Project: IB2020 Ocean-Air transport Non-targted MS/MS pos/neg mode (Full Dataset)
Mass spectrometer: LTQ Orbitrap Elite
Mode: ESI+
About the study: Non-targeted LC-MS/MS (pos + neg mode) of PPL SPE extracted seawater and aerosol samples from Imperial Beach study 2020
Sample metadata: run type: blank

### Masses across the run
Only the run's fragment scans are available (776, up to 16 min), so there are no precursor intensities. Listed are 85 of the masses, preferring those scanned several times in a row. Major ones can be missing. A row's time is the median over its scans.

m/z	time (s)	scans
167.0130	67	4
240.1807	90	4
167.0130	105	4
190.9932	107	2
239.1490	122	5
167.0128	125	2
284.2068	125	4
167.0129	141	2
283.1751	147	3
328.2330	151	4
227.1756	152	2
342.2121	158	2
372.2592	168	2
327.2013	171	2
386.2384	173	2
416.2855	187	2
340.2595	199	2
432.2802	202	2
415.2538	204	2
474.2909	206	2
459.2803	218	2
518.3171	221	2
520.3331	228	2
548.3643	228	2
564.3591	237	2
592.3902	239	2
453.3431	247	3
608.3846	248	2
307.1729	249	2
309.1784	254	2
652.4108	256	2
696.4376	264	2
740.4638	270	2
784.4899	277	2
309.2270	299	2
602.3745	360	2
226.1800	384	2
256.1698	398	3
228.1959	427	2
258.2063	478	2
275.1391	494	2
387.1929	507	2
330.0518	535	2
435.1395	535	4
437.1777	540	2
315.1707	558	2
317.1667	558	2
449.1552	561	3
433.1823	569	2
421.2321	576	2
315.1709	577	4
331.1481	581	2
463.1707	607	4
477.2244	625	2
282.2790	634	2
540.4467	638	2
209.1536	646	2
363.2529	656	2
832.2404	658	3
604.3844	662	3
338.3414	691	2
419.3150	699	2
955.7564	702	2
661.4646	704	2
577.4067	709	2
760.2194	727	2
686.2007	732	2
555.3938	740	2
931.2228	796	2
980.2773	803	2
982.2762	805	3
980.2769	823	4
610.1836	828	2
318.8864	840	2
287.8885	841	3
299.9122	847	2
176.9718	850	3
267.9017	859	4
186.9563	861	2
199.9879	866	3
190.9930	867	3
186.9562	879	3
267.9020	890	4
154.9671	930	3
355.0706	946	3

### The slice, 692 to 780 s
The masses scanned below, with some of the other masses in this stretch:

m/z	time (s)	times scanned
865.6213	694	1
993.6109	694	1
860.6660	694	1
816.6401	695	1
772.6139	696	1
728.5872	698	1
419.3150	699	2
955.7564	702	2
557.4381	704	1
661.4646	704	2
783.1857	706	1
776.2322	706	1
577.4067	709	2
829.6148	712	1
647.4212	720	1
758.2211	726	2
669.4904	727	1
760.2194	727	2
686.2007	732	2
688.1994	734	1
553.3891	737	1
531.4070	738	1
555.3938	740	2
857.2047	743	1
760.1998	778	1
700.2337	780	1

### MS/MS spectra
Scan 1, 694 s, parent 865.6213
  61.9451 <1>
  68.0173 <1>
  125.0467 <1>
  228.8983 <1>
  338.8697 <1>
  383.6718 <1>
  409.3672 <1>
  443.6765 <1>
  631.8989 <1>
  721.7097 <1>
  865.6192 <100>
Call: Composition C44H90NaO14+; not identified further. Another ion of the same compound would help confirm this.

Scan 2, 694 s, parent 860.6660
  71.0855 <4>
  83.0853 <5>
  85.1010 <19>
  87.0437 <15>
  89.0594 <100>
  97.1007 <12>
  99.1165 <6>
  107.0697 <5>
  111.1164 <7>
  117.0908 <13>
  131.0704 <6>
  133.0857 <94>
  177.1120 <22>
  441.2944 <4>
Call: [M+NH4]+ of C44H90O14; a weak lead is CCCCCCCCCCCCCCCCCCOCCOCCOCCOCCOCCOCCOCCOCCOCCOCCOCCOCCOCCO or something close to it.
Peak formulas, by exact mass: 71.0855 C5H11+; 83.0853 C6H11+; 85.1010 C6H13+; 87.0437 C4H7O2+; 89.0594 C4H9O2+; 97.1007 C7H13+; 99.1165 C7H15+; 107.0697 C4H11O3+; 111.1164 C8H15+; 117.0908 C6H13O2+; 131.0704 C6H11O3+; 133.0857 C6H13O3+; 177.1120 C8H17O4+

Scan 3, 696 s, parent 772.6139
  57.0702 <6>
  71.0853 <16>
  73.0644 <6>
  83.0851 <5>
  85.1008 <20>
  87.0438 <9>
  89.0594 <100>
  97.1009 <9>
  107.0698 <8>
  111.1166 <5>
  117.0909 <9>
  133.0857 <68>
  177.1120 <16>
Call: [M+NH4]+ of C40H82O12; a weak lead is CCCCCCCCCCCCCCCCCCOCCOCCOCCOCCOCCOCCOCCOCCOCCOCCOCCO or something close to it.
Peak formulas, by exact mass: 57.0702 C4H9+; 71.0853 C5H11+; 73.0644 C4H9O+; 83.0851 C6H11+; 85.1008 C6H13+; 87.0438 C4H7O2+; 89.0594 C4H9O2+; 97.1009 C7H13+; 107.0698 C4H11O3+; 111.1166 C8H15+; 117.0909 C6H13O2+; 133.0857 C6H13O3+; 177.1120 C8H17O4+

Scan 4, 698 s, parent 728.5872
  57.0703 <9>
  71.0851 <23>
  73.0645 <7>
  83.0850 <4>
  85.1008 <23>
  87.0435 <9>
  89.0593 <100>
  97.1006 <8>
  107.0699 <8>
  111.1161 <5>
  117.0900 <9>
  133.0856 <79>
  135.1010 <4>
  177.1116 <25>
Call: [M+NH4]+ of C38H78O11; a weak lead is CCCCCCCCCCCCCCCCCCOCCOCCOCCOCCOCCOCCOCCOCCOCCOCCO or something close to it.
Peak formulas, by exact mass: 57.0703 C4H9+; 71.0851 C5H11+; 73.0645 C4H9O+; 83.0850 C6H11+; 85.1008 C6H13+; 87.0435 C4H7O2+; 97.1006 C7H13+; 107.0699 C4H11O3+; 111.1161 C8H15+; 117.0900 C6H13O2+; 135.1010 C6H15O3+

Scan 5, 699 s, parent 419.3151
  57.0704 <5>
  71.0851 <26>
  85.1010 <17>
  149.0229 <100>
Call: Candidate ion formulas, none certain: C26H43O4+, score 0.68. If right, neutral C26H42O4, [M+H]+. Assuming C26H43O4+: fragment formulas: 149.0229 C8H5O3+, 85.1010 C6H13+, 71.0851 C5H11+, 57.0704 C4H9+. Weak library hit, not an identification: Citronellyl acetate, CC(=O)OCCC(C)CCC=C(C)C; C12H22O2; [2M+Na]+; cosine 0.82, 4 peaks.

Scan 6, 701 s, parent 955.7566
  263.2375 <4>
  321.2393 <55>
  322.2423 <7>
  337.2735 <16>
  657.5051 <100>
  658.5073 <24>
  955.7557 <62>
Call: Best ion formula, uncertain: C57H104NaO9+.
Peak formulas, by exact mass: 263.2375 C18H31O+; 337.2735 C21H37O3+; 955.7557 C57H104NaO9+ (precursor)

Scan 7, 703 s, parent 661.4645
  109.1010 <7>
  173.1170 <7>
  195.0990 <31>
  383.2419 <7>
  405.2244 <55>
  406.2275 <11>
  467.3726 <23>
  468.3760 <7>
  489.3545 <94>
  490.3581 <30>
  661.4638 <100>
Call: Best ion formula, uncertain: C37H66NaO8+.
Peak formulas, by exact mass: 109.1010 C8H13+; 173.1170 C9H17O3+; 195.0990 C9H16NaO3+; 405.2244 C21H34NaO6+; 661.4638 C37H66NaO8+ (precursor)

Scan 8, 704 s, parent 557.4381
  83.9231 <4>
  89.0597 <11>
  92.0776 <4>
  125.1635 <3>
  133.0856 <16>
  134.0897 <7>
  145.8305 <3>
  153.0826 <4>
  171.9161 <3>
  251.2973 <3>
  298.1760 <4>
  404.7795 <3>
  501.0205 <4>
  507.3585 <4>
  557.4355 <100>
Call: Best ion formula, uncertain: C30H62NaO7+. Another ion of the same compound would help confirm this.

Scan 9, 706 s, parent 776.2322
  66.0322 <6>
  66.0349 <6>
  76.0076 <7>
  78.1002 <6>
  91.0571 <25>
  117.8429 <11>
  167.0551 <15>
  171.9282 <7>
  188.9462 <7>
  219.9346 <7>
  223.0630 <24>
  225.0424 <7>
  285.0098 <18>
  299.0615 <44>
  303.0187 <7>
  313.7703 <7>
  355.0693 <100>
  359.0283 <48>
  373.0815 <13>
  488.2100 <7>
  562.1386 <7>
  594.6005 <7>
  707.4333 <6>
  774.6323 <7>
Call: Likely siloxane background ion.

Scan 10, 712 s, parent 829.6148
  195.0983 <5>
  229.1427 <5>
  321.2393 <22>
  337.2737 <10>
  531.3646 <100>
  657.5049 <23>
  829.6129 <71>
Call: Best ion formula, uncertain: C48H86NaO9+.
Peak formulas, by exact mass: 195.0983 C9H16NaO3+; 229.1427 C12H21O4+; 337.2737 C21H37O3+; 829.6129 C48H86NaO9+ (precursor)

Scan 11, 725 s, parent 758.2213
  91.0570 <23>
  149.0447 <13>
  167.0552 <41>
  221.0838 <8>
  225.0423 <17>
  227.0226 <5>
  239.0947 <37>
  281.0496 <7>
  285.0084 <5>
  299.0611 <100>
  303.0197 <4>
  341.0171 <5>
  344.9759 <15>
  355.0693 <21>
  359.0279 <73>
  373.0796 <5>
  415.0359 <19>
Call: Likely siloxane background ion.

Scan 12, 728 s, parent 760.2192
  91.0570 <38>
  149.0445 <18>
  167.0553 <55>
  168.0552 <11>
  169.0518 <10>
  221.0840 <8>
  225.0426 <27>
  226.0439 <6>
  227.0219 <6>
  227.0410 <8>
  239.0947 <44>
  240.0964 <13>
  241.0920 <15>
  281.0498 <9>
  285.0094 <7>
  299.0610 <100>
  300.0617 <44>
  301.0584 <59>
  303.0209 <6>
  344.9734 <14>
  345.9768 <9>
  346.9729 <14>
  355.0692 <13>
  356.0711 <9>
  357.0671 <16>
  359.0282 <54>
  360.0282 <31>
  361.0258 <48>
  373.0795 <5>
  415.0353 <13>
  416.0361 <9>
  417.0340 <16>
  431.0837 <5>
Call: Likely siloxane background ion.

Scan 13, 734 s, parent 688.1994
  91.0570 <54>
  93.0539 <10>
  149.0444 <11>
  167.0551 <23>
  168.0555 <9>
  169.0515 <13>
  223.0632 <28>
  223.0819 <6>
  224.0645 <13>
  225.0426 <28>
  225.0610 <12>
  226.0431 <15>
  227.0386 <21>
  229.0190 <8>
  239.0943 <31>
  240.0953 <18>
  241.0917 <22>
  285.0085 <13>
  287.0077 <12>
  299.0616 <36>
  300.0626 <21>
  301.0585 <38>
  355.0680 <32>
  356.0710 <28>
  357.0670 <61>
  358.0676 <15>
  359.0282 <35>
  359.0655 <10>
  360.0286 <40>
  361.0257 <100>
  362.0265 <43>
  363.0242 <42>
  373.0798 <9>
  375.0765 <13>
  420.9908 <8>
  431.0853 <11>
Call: Formula: undetermined. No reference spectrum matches.

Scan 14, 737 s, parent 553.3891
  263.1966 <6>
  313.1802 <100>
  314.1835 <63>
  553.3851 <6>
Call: Ion C30H58NaO5S+, likely [M+Na]+ of C30H58O5S; structure open.
Chance of each structure for C30H58O5S [M+Na]+: 37% Didodecyl 3,3'-sulphinylbispropionate, CCCCCCCCCCCCOC(=O)CC[S+]([O-])CCC(=O)OCCCCCCCCCCCC; 63% not listed
Peak formulas, by exact mass: 263.1966 C15H28NaO2+; 553.3851 C30H58NaO5S+ (precursor)

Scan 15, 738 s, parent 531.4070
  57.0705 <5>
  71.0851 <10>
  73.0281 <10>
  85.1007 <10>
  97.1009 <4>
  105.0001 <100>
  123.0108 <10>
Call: Comes out with scan 14, and together they fit one molecule, C30H58O5S, as [M+Na]+ there and [M+H]+ here. Likely CCCCCCCCCCCCOC(=O)CCSCCC(=O)OCCCCCCC(O)CCCCC or a close isomer (C30H58O5S, [M+H]+).
Peak formulas, by exact mass: 57.0705 C4H9+; 71.0851 C5H11+; 73.0281 C3H5O2+; 85.1007 C6H13+; 97.1009 C7H13+; 105.0001 C3H5O2S+; 123.0108 C3H7O3S+

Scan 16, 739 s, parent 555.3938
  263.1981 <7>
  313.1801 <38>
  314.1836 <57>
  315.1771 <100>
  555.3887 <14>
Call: Best ion formula, uncertain: C30H58NaO5S+. What was isolated is the M+2 isotope of that ion.

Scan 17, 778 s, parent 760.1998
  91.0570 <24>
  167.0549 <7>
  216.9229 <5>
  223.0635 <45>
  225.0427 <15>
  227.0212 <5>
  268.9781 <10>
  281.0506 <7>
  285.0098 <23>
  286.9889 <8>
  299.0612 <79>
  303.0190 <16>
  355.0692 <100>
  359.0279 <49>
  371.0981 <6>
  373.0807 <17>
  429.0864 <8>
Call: Likely siloxane background ion.

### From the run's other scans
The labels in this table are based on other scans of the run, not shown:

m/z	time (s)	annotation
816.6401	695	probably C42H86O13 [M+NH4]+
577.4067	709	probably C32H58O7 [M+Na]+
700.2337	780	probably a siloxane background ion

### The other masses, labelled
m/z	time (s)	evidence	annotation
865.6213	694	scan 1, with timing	probably [M+Na]+ of the molecule that gives 860.6660 (C44H90O14), usually a lab contaminant
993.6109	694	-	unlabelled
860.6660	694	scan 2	tentatively CCCCCCCCCCCCCCCCCCOCCOCCOCCOCCOCCOCCOCCOCCOCCOCCOCCOCCOCCO or an isomer, C44H90O14 [M+NH4]+, usually a lab contaminant
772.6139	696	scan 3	tentatively CCCCCCCCCCCCCCCCCCOCCOCCOCCOCCOCCOCCOCCOCCOCCOCCOCCO or an isomer, C40H82O12 [M+NH4]+, usually a lab contaminant
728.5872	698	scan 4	tentatively CCCCCCCCCCCCCCCCCCOCCOCCOCCOCCOCCOCCOCCOCCOCCOCCO or an isomer, C38H78O11 [M+NH4]+, usually a lab contaminant
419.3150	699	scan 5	unlabelled
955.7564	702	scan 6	tentatively C57H104NaO9+
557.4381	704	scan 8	tentatively C30H62NaO7+
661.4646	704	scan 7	tentatively C37H66NaO8+
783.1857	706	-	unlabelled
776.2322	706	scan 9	probably a siloxane background ion
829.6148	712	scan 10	tentatively C48H86NaO9+
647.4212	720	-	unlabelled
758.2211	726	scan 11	probably a siloxane background ion
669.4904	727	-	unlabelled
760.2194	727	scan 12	probably a siloxane background ion
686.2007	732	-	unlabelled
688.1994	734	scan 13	unlabelled
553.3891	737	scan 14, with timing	probably [M+Na]+ of the molecule that gives 531.4070 (likely CCCCCCCCCCCCOC(=O)CCSCCC(=O)OCCCCCCC(O)CCCCC or an isomer), usually a lab contaminant
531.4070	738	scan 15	likely CCCCCCCCCCCCOC(=O)CCSCCC(=O)OCCCCCCC(O)CCCCC or an isomer, C30H58O5S [M+H]+, usually a lab contaminant
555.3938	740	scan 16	perhaps an isotope peak of C30H58NaO5S+
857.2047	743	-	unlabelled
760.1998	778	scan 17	probably a siloxane background ion

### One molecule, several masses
- At 694 s, 2 masses probably come from one molecule, tentatively CCCCCCCCCCCCCCCCCCOCCOCCOCCOCCOCCOCCOCCOCCOCCOCCOCCOCCOCCO or an isomer (C44H90O14), usually a lab contaminant: 860.6660 [M+NH4]+ and 865.6213 [M+Na]+.
- At 738 s, 2 masses probably come from one molecule, likely CCCCCCCCCCCCOC(=O)CCSCCC(=O)OCCCCCCC(O)CCCCC or an isomer (C30H58O5S), usually a lab contaminant: 531.4070 [M+H]+ and 553.3891 [M+Na]+.